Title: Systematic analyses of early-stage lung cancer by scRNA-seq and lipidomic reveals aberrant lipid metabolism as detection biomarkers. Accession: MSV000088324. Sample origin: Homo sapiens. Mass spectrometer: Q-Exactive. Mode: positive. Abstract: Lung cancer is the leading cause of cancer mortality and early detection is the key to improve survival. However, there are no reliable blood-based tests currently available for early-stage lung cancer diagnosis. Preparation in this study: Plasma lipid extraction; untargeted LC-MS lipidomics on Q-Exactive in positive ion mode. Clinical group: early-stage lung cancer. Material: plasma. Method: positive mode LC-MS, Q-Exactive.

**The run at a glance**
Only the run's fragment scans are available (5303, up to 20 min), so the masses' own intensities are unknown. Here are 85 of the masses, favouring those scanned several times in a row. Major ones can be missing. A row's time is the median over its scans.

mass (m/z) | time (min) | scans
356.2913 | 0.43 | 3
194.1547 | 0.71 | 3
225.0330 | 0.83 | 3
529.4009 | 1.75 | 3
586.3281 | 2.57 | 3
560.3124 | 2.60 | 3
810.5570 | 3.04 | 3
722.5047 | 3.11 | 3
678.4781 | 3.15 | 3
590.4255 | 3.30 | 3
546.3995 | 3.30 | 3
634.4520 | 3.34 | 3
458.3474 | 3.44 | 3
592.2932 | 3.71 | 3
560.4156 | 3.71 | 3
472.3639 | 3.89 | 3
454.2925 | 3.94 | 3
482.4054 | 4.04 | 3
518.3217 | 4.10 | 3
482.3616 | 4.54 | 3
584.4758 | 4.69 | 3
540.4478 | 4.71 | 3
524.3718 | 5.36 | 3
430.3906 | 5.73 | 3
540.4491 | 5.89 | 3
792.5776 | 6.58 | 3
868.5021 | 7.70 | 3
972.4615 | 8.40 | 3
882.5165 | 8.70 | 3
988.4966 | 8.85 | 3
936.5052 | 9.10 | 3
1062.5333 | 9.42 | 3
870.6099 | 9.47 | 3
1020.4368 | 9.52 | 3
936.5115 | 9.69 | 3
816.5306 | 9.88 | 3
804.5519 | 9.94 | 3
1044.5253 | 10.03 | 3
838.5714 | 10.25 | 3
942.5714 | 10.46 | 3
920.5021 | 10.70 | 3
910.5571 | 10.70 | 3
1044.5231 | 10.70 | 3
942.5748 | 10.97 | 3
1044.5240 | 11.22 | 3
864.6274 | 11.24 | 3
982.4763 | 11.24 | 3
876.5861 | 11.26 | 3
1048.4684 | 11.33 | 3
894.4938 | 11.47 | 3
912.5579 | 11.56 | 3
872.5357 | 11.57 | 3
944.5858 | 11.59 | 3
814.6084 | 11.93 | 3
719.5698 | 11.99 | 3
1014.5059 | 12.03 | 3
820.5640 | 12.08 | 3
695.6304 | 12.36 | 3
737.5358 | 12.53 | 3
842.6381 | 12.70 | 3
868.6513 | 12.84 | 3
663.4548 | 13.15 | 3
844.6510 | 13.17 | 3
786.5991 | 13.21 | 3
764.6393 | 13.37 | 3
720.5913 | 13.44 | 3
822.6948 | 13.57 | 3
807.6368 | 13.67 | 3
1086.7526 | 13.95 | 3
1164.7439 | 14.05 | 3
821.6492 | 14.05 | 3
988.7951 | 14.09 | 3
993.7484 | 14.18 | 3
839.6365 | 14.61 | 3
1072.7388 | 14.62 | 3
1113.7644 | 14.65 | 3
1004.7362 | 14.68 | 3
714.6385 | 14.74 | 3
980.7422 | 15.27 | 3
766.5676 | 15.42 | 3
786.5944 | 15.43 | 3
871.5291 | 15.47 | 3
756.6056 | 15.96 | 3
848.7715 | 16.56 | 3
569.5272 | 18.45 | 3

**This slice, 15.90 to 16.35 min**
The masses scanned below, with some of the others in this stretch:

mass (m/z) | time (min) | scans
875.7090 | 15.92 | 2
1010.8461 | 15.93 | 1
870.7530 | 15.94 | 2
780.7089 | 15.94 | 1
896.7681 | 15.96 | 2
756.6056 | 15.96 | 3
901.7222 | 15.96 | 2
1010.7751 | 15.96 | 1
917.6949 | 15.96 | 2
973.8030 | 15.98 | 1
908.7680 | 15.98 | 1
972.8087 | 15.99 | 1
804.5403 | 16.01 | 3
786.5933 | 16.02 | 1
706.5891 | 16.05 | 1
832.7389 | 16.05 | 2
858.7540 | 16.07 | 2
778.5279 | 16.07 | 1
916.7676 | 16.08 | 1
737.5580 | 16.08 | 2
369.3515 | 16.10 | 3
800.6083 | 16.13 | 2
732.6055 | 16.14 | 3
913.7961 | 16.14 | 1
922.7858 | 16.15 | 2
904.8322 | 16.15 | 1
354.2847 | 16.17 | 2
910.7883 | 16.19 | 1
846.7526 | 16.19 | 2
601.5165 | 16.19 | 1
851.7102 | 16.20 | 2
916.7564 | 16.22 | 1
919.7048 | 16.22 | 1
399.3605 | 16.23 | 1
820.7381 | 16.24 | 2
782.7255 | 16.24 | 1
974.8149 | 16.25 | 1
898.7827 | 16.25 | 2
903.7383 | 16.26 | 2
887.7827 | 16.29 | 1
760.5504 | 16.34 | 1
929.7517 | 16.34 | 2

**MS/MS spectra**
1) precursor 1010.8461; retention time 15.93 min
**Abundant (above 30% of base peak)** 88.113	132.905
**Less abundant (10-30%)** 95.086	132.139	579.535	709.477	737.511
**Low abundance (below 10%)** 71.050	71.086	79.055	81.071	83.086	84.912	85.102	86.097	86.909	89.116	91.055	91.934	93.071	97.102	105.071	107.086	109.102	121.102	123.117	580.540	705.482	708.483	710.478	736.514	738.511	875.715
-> Fragments with one fitting formula: 132.139 C7H18NO+, 109.102 C8H13+, 95.086 C7H11+, 88.113 C5H14N+, 86.097 C5H12N+, 81.071 C6H9+, 71.086 C5H11+. No confident formula. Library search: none.

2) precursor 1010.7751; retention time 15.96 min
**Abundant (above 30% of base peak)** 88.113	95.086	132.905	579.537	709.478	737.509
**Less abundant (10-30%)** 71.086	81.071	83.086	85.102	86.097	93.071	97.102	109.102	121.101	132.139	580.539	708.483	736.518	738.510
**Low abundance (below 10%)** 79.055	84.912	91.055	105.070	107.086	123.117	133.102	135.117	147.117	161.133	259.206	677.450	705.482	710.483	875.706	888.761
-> Fragments with one fitting formula: 133.102 C10H13+, 132.139 C7H18NO+, 123.117 C9H15+, 121.101 C9H13+, 109.102 C8H13+, 107.086 C8H11+, 105.070 C8H9+, 97.102 C7H13+, 95.086 C7H11+, 93.071 C7H9+, 91.055 C7H7+, 88.113 C5H14N+, 86.097 C5H12N+, 85.102 C6H13+, 83.086 C6H11+, 81.071 C6H9+, 79.055 C6H7+, 71.086 C5H11+. No confident formula. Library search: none.

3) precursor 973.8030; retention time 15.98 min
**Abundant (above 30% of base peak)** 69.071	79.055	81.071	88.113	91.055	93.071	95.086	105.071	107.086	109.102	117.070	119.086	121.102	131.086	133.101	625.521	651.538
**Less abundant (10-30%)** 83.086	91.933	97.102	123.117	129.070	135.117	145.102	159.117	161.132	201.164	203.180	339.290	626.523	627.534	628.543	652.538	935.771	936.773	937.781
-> Fragments with one fitting formula: 159.117 C12H15+, 145.102 C11H13+, 135.117 C10H15+, 133.101 C10H13+, 131.086 C10H11+, 129.070 C10H9+, 123.117 C9H15+, 121.102 C9H13+, 119.086 C9H11+, 117.070 C9H9+, 109.102 C8H13+, 107.086 C8H11+, 105.071 C8H9+, 97.102 C7H13+, 95.086 C7H11+, 93.071 C7H9+, 91.055 C7H7+, 88.113 C5H14N+, 83.086 C6H11+, 81.071 C6H9+, 79.055 C6H7+, 69.071 C5H9+. Often a marker: 91.055 (benzyl or tropylium); isomers are possible. No confident formula. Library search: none.

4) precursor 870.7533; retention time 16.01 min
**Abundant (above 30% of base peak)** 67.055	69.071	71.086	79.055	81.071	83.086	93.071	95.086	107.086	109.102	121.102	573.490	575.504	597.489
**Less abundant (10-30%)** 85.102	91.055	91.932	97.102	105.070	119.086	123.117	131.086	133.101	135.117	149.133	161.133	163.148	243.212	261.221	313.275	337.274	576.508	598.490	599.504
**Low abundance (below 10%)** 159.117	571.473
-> Lipid: TG 52:5 (C55H96O6, [M+NH4]+).
Fragment ions:
m/z 599.504 C39H67O4+
m/z 597.489 C39H65O4+
m/z 575.504 C37H67O4+
m/z 573.490 C37H65O4+
m/z 571.473 C37H63O4+
m/z 337.274 C21H37O3+
m/z 313.275 C19H37O3+
m/z 261.221 C18H29O+
m/z 243.212 C18H27+
m/z 163.148 C12H19+
m/z 161.133 C12H17+
m/z 159.117 C12H15+
m/z 149.133 C11H17+
m/z 135.117 C10H15+
m/z 133.101 C10H13+
m/z 131.086 C10H11+
m/z 123.117 C9H15+
m/z 121.102 C9H13+
m/z 119.086 C9H11+
m/z 109.102 C8H13+
m/z 107.086 C8H11+
m/z 105.070 C8H9+
m/z 97.102 C7H13+
m/z 95.086 C7H11+
m/z 93.071 C7H9+
m/z 91.055 C7H7+
m/z 85.102 C6H13+
m/z 83.086 C6H11+
m/z 81.071 C6H9+
m/z 79.055 C6H7+
m/z 71.086 C5H11+
m/z 69.071 C5H9+
m/z 67.055 C5H7+

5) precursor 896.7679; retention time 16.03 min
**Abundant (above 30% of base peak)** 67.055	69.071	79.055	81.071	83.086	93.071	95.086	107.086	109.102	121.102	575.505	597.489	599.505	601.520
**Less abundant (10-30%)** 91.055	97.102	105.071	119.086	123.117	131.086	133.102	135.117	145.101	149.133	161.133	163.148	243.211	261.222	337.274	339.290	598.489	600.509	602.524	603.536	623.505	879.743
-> [M+NH4]+ of TG 54:6, C57H98O6 (rule-based lipid annotation).
Fragment ions:
m/z 879.743 C57H99O6+
m/z 623.505 C41H67O4+
m/z 603.536 C39H71O4+
m/z 601.520 C39H69O4+
m/z 599.505 C39H67O4+
m/z 598.489 C38H64NO4+
m/z 597.489 C39H65O4+
m/z 575.505 C37H67O4+
m/z 339.290 C21H39O3+
m/z 337.274 C21H37O3+
m/z 261.222 C18H29O+
m/z 243.211 C18H27+
m/z 163.148 C12H19+
m/z 161.133 C12H17+
m/z 149.133 C11H17+
m/z 145.101 C11H13+
m/z 135.117 C10H15+
m/z 133.102 C10H13+
m/z 131.086 C10H11+
m/z 123.117 C9H15+
m/z 121.102 C9H13+
m/z 119.086 C9H11+
m/z 109.102 C8H13+
m/z 107.086 C8H11+
m/z 105.071 C8H9+
m/z 97.102 C7H13+
m/z 95.086 C7H11+
m/z 93.071 C7H9+
m/z 91.055 C7H7+
m/z 83.086 C6H11+
m/z 81.071 C6H9+
m/z 79.055 C6H7+
m/z 69.071 C5H9+
m/z 67.055 C5H7+

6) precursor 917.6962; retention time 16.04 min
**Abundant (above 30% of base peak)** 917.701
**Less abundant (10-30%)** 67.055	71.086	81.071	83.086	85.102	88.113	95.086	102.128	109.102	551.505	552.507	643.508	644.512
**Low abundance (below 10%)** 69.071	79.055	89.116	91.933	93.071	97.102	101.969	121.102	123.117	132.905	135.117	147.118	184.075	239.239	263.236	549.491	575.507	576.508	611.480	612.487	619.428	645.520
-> Appears at about the same time as scan 5, and the two masses fit one molecule, C57H98O6, as [M+NH4]+ there and [M+K]+ here. So this ion is probably C57H98KO6+.
Fragment ions:
m/z 917.701 C57H98KO6+ (precursor)
m/z 643.508 C39H72KO4+
m/z 612.487 C38H69KO3+•
m/z 611.480 C38H68KO3+
m/z 575.507 C37H67O4+
m/z 551.505 C35H67O4+
m/z 549.491 C35H65O4+
m/z 239.239 C16H31O+
m/z 147.118 C11H15+
m/z 135.117 C10H15+
m/z 123.117 C9H15+
m/z 121.102 C9H13+
m/z 109.102 C8H13+
m/z 97.102 C7H13+
m/z 95.086 C7H11+
m/z 93.071 C7H9+
m/z 85.102 C6H13+
m/z 83.086 C6H11+
m/z 81.071 C6H9+
m/z 79.055 C6H7+
m/z 71.086 C5H11+
m/z 69.071 C5H9+
m/z 67.055 C5H7+

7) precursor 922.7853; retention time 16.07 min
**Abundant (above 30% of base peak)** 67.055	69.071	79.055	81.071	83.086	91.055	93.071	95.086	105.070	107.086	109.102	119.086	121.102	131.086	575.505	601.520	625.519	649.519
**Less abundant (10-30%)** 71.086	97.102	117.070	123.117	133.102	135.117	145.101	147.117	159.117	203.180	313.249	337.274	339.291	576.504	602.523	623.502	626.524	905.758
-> triacylglycerol; TG 56:7; C59H100O6; [M+NH4]+.
Fragment ions:
m/z 905.758 C59H101O6+
m/z 649.519 C43H69O4+
m/z 625.519 C41H69O4+
m/z 623.502 C41H67O4+
m/z 601.520 C39H69O4+
m/z 576.504 C36H66NO4+
m/z 575.505 C37H67O4+
m/z 339.291 C21H39O3+
m/z 337.274 C21H37O3+
m/z 203.180 C15H23+
m/z 159.117 C12H15+
m/z 147.117 C11H15+
m/z 145.101 C11H13+
m/z 135.117 C10H15+
m/z 133.102 C10H13+
m/z 131.086 C10H11+
m/z 123.117 C9H15+
m/z 121.102 C9H13+
m/z 119.086 C9H11+
m/z 117.070 C9H9+
m/z 109.102 C8H13+
m/z 107.086 C8H11+
m/z 105.070 C8H9+
m/z 97.102 C7H13+
m/z 95.086 C7H11+
m/z 93.071 C7H9+
m/z 91.055 C7H7+
m/z 83.086 C6H11+
m/z 81.071 C6H9+
m/z 79.055 C6H7+
m/z 71.086 C5H11+
m/z 69.071 C5H9+
m/z 67.055 C5H7+

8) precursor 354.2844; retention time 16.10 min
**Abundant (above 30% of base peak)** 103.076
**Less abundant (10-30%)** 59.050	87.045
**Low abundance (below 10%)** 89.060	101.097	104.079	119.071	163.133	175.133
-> Likely formula C17H36O6 ([M+NH4]+, ion C17H40NO6+). (p = 0.95). Likely class: Organooxygen compounds.
Fragment ions:
m/z 175.133 C9H19O3+
m/z 103.076 C5H11O2+
m/z 87.045 C4H7O2+
m/z 59.050 C3H7O+
Candidates for C17H36O6 [M+NH4]+, with the chance of each:
0.42 CCCCOCCOCCOCOCCOCCOCCCC
0.58 none of these

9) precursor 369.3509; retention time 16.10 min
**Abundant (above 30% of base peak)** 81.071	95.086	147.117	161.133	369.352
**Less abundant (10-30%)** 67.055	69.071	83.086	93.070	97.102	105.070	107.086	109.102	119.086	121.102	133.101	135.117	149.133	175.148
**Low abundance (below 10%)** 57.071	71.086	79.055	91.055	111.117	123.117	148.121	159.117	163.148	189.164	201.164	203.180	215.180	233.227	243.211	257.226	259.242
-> Ion formula C27H45+; adduct and structure open. (p = 1.00). Likely class: Steroids and steroid derivatives.
Fragment ions:
m/z 369.352 C27H45+ (precursor)
m/z 259.242 C19H31+
m/z 243.211 C18H27+
m/z 233.227 C17H29+
m/z 215.180 C16H23+
m/z 203.180 C15H23+
m/z 201.164 C15H21+
m/z 189.164 C14H21+
m/z 175.148 C13H19+
m/z 163.148 C12H19+
m/z 161.133 C12H17+
m/z 159.117 C12H15+
m/z 149.133 C11H17+
m/z 147.117 C11H15+
m/z 135.117 C10H15+
m/z 133.101 C10H13+
m/z 123.117 C9H15+
m/z 121.102 C9H13+
m/z 119.086 C9H11+
m/z 111.117 C8H15+
m/z 109.102 C8H13+
m/z 107.086 C8H11+
m/z 105.070 C8H9+
m/z 97.102 C7H13+
m/z 95.086 C7H11+
m/z 93.070 C7H9+
m/z 91.055 C7H7+
m/z 83.086 C6H11+
m/z 81.071 C6H9+
m/z 79.055 C6H7+
m/z 71.086 C5H11+
m/z 69.071 C5H9+
m/z 67.055 C5H7+
m/z 57.071 C4H9+

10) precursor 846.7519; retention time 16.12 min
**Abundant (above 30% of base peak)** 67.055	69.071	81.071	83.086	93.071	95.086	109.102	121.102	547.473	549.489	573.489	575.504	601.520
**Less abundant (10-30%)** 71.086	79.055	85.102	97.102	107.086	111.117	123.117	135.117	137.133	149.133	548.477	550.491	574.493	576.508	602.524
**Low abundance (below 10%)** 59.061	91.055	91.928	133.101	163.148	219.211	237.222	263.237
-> Level 3: TG 50:3 | C53H96O6 | [M+NH4]+.
Fragment ions:
m/z 601.520 C39H69O4+
m/z 575.504 C37H67O4+
m/z 573.489 C37H65O4+
m/z 549.489 C35H65O4+
m/z 547.473 C35H63O4+
m/z 263.237 C18H31O+
m/z 237.222 C16H29O+
m/z 219.211 C16H27+
m/z 163.148 C12H19+
m/z 149.133 C11H17+
m/z 137.133 C10H17+
m/z 135.117 C10H15+
m/z 133.101 C10H13+
m/z 123.117 C9H15+
m/z 121.102 C9H13+
m/z 111.117 C8H15+
m/z 109.102 C8H13+
m/z 107.086 C8H11+
m/z 97.102 C7H13+
m/z 95.086 C7H11+
m/z 93.071 C7H9+
m/z 91.055 C7H7+
m/z 85.102 C6H13+
m/z 83.086 C6H11+
m/z 81.071 C6H9+
m/z 79.055 C6H7+
m/z 71.086 C5H11+
m/z 69.071 C5H9+
m/z 67.055 C5H7+

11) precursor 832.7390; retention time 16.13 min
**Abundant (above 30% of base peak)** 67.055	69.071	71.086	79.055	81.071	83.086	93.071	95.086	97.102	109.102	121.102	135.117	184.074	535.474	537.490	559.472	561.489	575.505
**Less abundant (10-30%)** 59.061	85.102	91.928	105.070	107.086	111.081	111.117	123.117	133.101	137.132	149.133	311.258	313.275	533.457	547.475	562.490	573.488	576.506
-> [M+NH4]+ of TG 49:3, C52H94O6 (rule-based lipid annotation).
Fragment ions:
m/z 575.505 C37H67O4+
m/z 573.488 C37H65O4+
m/z 561.489 C36H65O4+
m/z 559.472 C36H63O4+
m/z 547.475 C35H63O4+
m/z 537.490 C34H65O4+
m/z 535.474 C34H63O4+
m/z 533.457 C34H61O4+
m/z 313.275 C19H37O3+
m/z 311.258 C19H35O3+
m/z 149.133 C11H17+
m/z 137.132 C10H17+
m/z 135.117 C10H15+
m/z 133.101 C10H13+
m/z 123.117 C9H15+
m/z 121.102 C9H13+
m/z 111.117 C8H15+
m/z 111.081 C7H11O+
m/z 109.102 C8H13+
m/z 107.086 C8H11+
m/z 105.070 C8H9+
m/z 97.102 C7H13+
m/z 95.086 C7H11+
m/z 93.071 C7H9+
m/z 85.102 C6H13+
m/z 83.086 C6H11+
m/z 81.071 C6H9+
m/z 79.055 C6H7+
m/z 71.086 C5H11+
m/z 69.071 C5H9+
m/z 67.055 C5H7+

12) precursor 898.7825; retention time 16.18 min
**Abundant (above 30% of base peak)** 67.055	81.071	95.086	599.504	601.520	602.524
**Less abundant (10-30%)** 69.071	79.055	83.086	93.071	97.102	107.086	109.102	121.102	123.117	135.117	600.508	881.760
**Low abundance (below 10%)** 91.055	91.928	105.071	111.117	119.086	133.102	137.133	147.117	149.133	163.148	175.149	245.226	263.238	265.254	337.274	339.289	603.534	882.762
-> Lipid: TG 54:5 (C57H100O6, [M+NH4]+).
Fragment ions:
m/z 882.762 C56H100NO6+
m/z 881.760 C57H101O6+
m/z 603.534 C39H71O4+
m/z 601.520 C39H69O4+
m/z 599.504 C39H67O4+
m/z 339.289 C21H39O3+
m/z 337.274 C21H37O3+
m/z 265.254 C18H33O+
m/z 263.238 C18H31O+
m/z 245.226 C18H29+
m/z 175.149 C13H19+
m/z 163.148 C12H19+
m/z 149.133 C11H17+
m/z 147.117 C11H15+
m/z 137.133 C10H17+
m/z 135.117 C10H15+
m/z 133.102 C10H13+
m/z 123.117 C9H15+
m/z 121.102 C9H13+
m/z 119.086 C9H11+
m/z 111.117 C8H15+
m/z 109.102 C8H13+
m/z 107.086 C8H11+
m/z 105.071 C8H9+
m/z 97.102 C7H13+
m/z 95.086 C7H11+
m/z 93.071 C7H9+
m/z 91.055 C7H7+
m/z 83.086 C6H11+
m/z 81.071 C6H9+
m/z 79.055 C6H7+
m/z 69.071 C5H9+
m/z 67.055 C5H7+

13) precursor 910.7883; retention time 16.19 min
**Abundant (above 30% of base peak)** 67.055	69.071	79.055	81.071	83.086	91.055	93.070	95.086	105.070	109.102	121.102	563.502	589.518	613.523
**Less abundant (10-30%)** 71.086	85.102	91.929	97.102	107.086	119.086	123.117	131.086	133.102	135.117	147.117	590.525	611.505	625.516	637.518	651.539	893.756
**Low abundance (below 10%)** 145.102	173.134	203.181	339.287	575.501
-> Lipid: TG 55:6 (C58H100O6, [M+NH4]+).
Fragment ions:
m/z 651.539 C43H71O4+
m/z 637.518 C42H69O4+
m/z 613.523 C40H69O4+
m/z 611.505 C40H67O4+
m/z 590.525 C38H70O4+•
m/z 589.518 C38H69O4+
m/z 563.502 C36H67O4+
m/z 203.181 C15H23+
m/z 173.134 C13H17+
m/z 147.117 C11H15+
m/z 145.102 C11H13+
m/z 135.117 C10H15+
m/z 133.102 C10H13+
m/z 131.086 C10H11+
m/z 123.117 C9H15+
m/z 121.102 C9H13+
m/z 119.086 C9H11+
m/z 109.102 C8H13+
m/z 107.086 C8H11+
m/z 105.070 C8H9+
m/z 97.102 C7H13+
m/z 95.086 C7H11+
m/z 93.070 C7H9+
m/z 91.055 C7H7+
m/z 85.102 C6H13+
m/z 83.086 C6H11+
m/z 81.071 C6H9+
m/z 79.055 C6H7+
m/z 71.086 C5H11+
m/z 69.071 C5H9+
m/z 67.055 C5H7+

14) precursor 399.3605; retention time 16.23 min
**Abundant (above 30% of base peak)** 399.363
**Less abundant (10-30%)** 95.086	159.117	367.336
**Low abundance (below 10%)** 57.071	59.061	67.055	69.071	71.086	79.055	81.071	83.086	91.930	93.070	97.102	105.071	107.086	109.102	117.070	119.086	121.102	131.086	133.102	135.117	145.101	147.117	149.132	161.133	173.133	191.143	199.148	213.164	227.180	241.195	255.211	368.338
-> Ion formula C28H47O+; adduct and structure open. (p = 0.99). Likely class: Steroids and steroid derivatives.
Fragment ions:
m/z 399.363 C28H47O+ (precursor)
m/z 367.336 C27H43+
m/z 255.211 C19H27+
m/z 241.195 C18H25+
m/z 227.180 C17H23+
m/z 213.164 C16H21+
m/z 199.148 C15H19+
m/z 191.143 C13H19O+
m/z 173.133 C13H17+
m/z 161.133 C12H17+
m/z 159.117 C12H15+
m/z 149.132 C11H17+
m/z 147.117 C11H15+
m/z 145.101 C11H13+
m/z 135.117 C10H15+
m/z 133.102 C10H13+
m/z 131.086 C10H11+
m/z 121.102 C9H13+
m/z 119.086 C9H11+
m/z 117.070 C9H9+
m/z 109.102 C8H13+
m/z 107.086 C8H11+
m/z 105.071 C8H9+
m/z 97.102 C7H13+
m/z 95.086 C7H11+
m/z 93.070 C7H9+
m/z 83.086 C6H11+
m/z 81.071 C6H9+
m/z 79.055 C6H7+
m/z 71.086 C5H11+
m/z 69.071 C5H9+
m/z 67.055 C5H7+
m/z 57.071 C4H9+

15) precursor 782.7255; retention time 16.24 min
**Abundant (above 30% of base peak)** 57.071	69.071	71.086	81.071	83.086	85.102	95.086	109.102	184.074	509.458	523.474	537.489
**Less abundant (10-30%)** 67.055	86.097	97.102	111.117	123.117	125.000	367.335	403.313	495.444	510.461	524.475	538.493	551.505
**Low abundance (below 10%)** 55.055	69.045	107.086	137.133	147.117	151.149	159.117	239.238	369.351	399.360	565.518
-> Precursor ion composition C48H96NO6+; no structure assigned.
Fragment ions:
m/z 565.518 C36H69O4+
m/z 551.505 C35H67O4+
m/z 537.489 C34H65O4+
m/z 523.474 C33H63O4+
m/z 509.458 C32H61O4+
m/z 495.444 C31H59O4+
m/z 369.351 C27H45+
m/z 159.117 C12H15+
m/z 151.149 C11H19+
m/z 147.117 C11H15+
m/z 137.133 C10H17+
m/z 123.117 C9H15+
m/z 111.117 C8H15+
m/z 109.102 C8H13+
m/z 107.086 C8H11+
m/z 97.102 C7H13+
m/z 95.086 C7H11+
m/z 86.097 C5H12N+
m/z 85.102 C6H13+
m/z 83.086 C6H11+
m/z 81.071 C6H9+
m/z 71.086 C5H11+
m/z 69.071 C5H9+
m/z 67.055 C5H7+
m/z 57.071 C4H9+
m/z 55.055 C4H7+

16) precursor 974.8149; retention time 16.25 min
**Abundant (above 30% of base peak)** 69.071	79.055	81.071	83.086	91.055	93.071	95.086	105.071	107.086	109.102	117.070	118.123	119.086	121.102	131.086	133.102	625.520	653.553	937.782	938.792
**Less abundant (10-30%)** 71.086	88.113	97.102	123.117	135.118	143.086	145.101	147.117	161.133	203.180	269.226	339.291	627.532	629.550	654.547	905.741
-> Ion formula C63H108NO6+; adduct and structure open. (p = 1.00). Likely class: Glycerolipids.
Fragment ions:
m/z 654.547 C42H72NO4+
m/z 653.553 C43H73O4+
m/z 629.550 C41H73O4+
m/z 625.520 C41H69O4+
m/z 339.291 C21H39O3+
m/z 269.226 C20H29+
m/z 203.180 C15H23+
m/z 161.133 C12H17+
m/z 147.117 C11H15+
m/z 145.101 C11H13+
m/z 143.086 C11H11+
m/z 135.118 C10H15+
m/z 133.102 C10H13+
m/z 131.086 C10H11+
m/z 123.117 C9H15+
m/z 121.102 C9H13+
m/z 119.086 C9H11+
m/z 117.070 C9H9+
m/z 109.102 C8H13+
m/z 107.086 C8H11+
m/z 105.071 C8H9+
m/z 97.102 C7H13+
m/z 95.086 C7H11+
m/z 93.071 C7H9+
m/z 91.055 C7H7+
m/z 83.086 C6H11+
m/z 81.071 C6H9+
m/z 79.055 C6H7+
m/z 71.086 C5H11+
m/z 69.071 C5H9+

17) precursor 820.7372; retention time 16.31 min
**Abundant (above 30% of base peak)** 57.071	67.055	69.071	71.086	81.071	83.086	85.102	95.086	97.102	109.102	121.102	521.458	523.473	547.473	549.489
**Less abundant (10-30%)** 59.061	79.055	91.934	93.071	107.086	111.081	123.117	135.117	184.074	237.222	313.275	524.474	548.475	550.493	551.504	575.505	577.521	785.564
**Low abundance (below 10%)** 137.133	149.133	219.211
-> Level 3: TG 48:2 | C51H94O6 | [M+NH4]+.
Fragment ions:
m/z 577.521 C37H69O4+
m/z 575.505 C37H67O4+
m/z 551.504 C35H67O4+
m/z 549.489 C35H65O4+
m/z 547.473 C35H63O4+
m/z 523.473 C33H63O4+
m/z 521.458 C33H61O4+
m/z 313.275 C19H37O3+
m/z 237.222 C16H29O+
m/z 219.211 C16H27+
m/z 149.133 C11H17+
m/z 137.133 C10H17+
m/z 135.117 C10H15+
m/z 123.117 C9H15+
m/z 121.102 C9H13+
m/z 111.081 C7H11O+
m/z 109.102 C8H13+
m/z 107.086 C8H11+
m/z 97.102 C7H13+
m/z 95.086 C7H11+
m/z 93.071 C7H9+
m/z 85.102 C6H13+
m/z 83.086 C6H11+
m/z 81.071 C6H9+
m/z 79.055 C6H7+
m/z 71.086 C5H11+
m/z 69.071 C5H9+
m/z 67.055 C5H7+
m/z 57.071 C4H9+

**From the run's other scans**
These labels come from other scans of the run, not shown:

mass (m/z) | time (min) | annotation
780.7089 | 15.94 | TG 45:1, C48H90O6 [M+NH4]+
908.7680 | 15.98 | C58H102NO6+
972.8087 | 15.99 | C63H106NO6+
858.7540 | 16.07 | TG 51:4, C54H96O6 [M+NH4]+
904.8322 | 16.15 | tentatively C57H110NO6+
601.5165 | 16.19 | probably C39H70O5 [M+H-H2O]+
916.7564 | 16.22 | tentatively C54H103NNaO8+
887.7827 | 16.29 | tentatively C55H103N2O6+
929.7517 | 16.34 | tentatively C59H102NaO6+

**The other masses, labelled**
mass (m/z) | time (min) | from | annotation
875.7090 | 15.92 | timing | probably [M+Na]+ of the molecule that gives 870.7530 (TG 52:5)
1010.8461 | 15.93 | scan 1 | unlabelled
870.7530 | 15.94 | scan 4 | TG 52:5, C55H96O6 [M+NH4]+
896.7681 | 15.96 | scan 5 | TG 54:6, C57H98O6 [M+NH4]+
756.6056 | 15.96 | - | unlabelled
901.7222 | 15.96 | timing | probably [M+Na]+ of the molecule that gives 896.7681 (TG 54:6)
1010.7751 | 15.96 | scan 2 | unlabelled
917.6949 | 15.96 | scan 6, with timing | probably [M+K]+ of the molecule that gives 896.7681 (TG 54:6)
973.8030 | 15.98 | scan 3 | unlabelled
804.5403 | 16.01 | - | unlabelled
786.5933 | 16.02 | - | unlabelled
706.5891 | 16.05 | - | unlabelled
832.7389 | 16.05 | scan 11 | TG 49:3, C52H94O6 [M+NH4]+
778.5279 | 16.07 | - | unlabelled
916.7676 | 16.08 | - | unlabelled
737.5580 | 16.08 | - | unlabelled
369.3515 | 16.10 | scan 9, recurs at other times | C27H45+ (perhaps background, or a peak's tail)
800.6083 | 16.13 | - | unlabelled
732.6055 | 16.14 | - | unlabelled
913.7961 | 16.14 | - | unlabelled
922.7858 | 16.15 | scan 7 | TG 56:7, C59H100O6 [M+NH4]+
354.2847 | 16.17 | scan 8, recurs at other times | probably C17H36O6 [M+NH4]+ (perhaps background, or a peak's tail)
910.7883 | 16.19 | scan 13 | TG 55:6, C58H100O6 [M+NH4]+
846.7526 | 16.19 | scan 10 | TG 50:3, C53H96O6 [M+NH4]+
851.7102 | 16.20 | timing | probably [M+Na]+ of the molecule that gives 846.7526 (TG 50:3)
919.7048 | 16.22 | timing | probably [M+K]+ of the molecule that gives 898.7827 (TG 54:5)
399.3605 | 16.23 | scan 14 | C28H47O+
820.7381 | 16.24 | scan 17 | TG 48:2, C51H94O6 [M+NH4]+
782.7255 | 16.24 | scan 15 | C48H96NO6+
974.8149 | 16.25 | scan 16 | C63H108NO6+
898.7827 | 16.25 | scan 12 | TG 54:5, C57H100O6 [M+NH4]+
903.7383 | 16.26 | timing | probably [M+Na]+ of the molecule that gives 898.7827 (TG 54:5)
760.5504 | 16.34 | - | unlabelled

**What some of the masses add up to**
- At 15.94 min, 2 masses probably come from one molecule, TG 52:5 (C55H96O6): 870.7530 [M+NH4]+ and 875.7090 [M+Na]+.
- At 15.96 min, 3 masses probably come from one molecule, TG 54:6 (C57H98O6): 896.7681 [M+NH4]+, 901.7222 [M+Na]+ and 917.6949 [M+K]+.
- At 16.19 min, 2 masses probably come from one molecule, TG 50:3 (C53H96O6): 846.7526 [M+NH4]+ and 851.7102 [M+Na]+.
- At 16.25 min, 3 masses probably come from one molecule, TG 54:5 (C57H100O6): 898.7827 [M+NH4]+, 903.7383 [M+Na]+ and 919.7048 [M+K]+.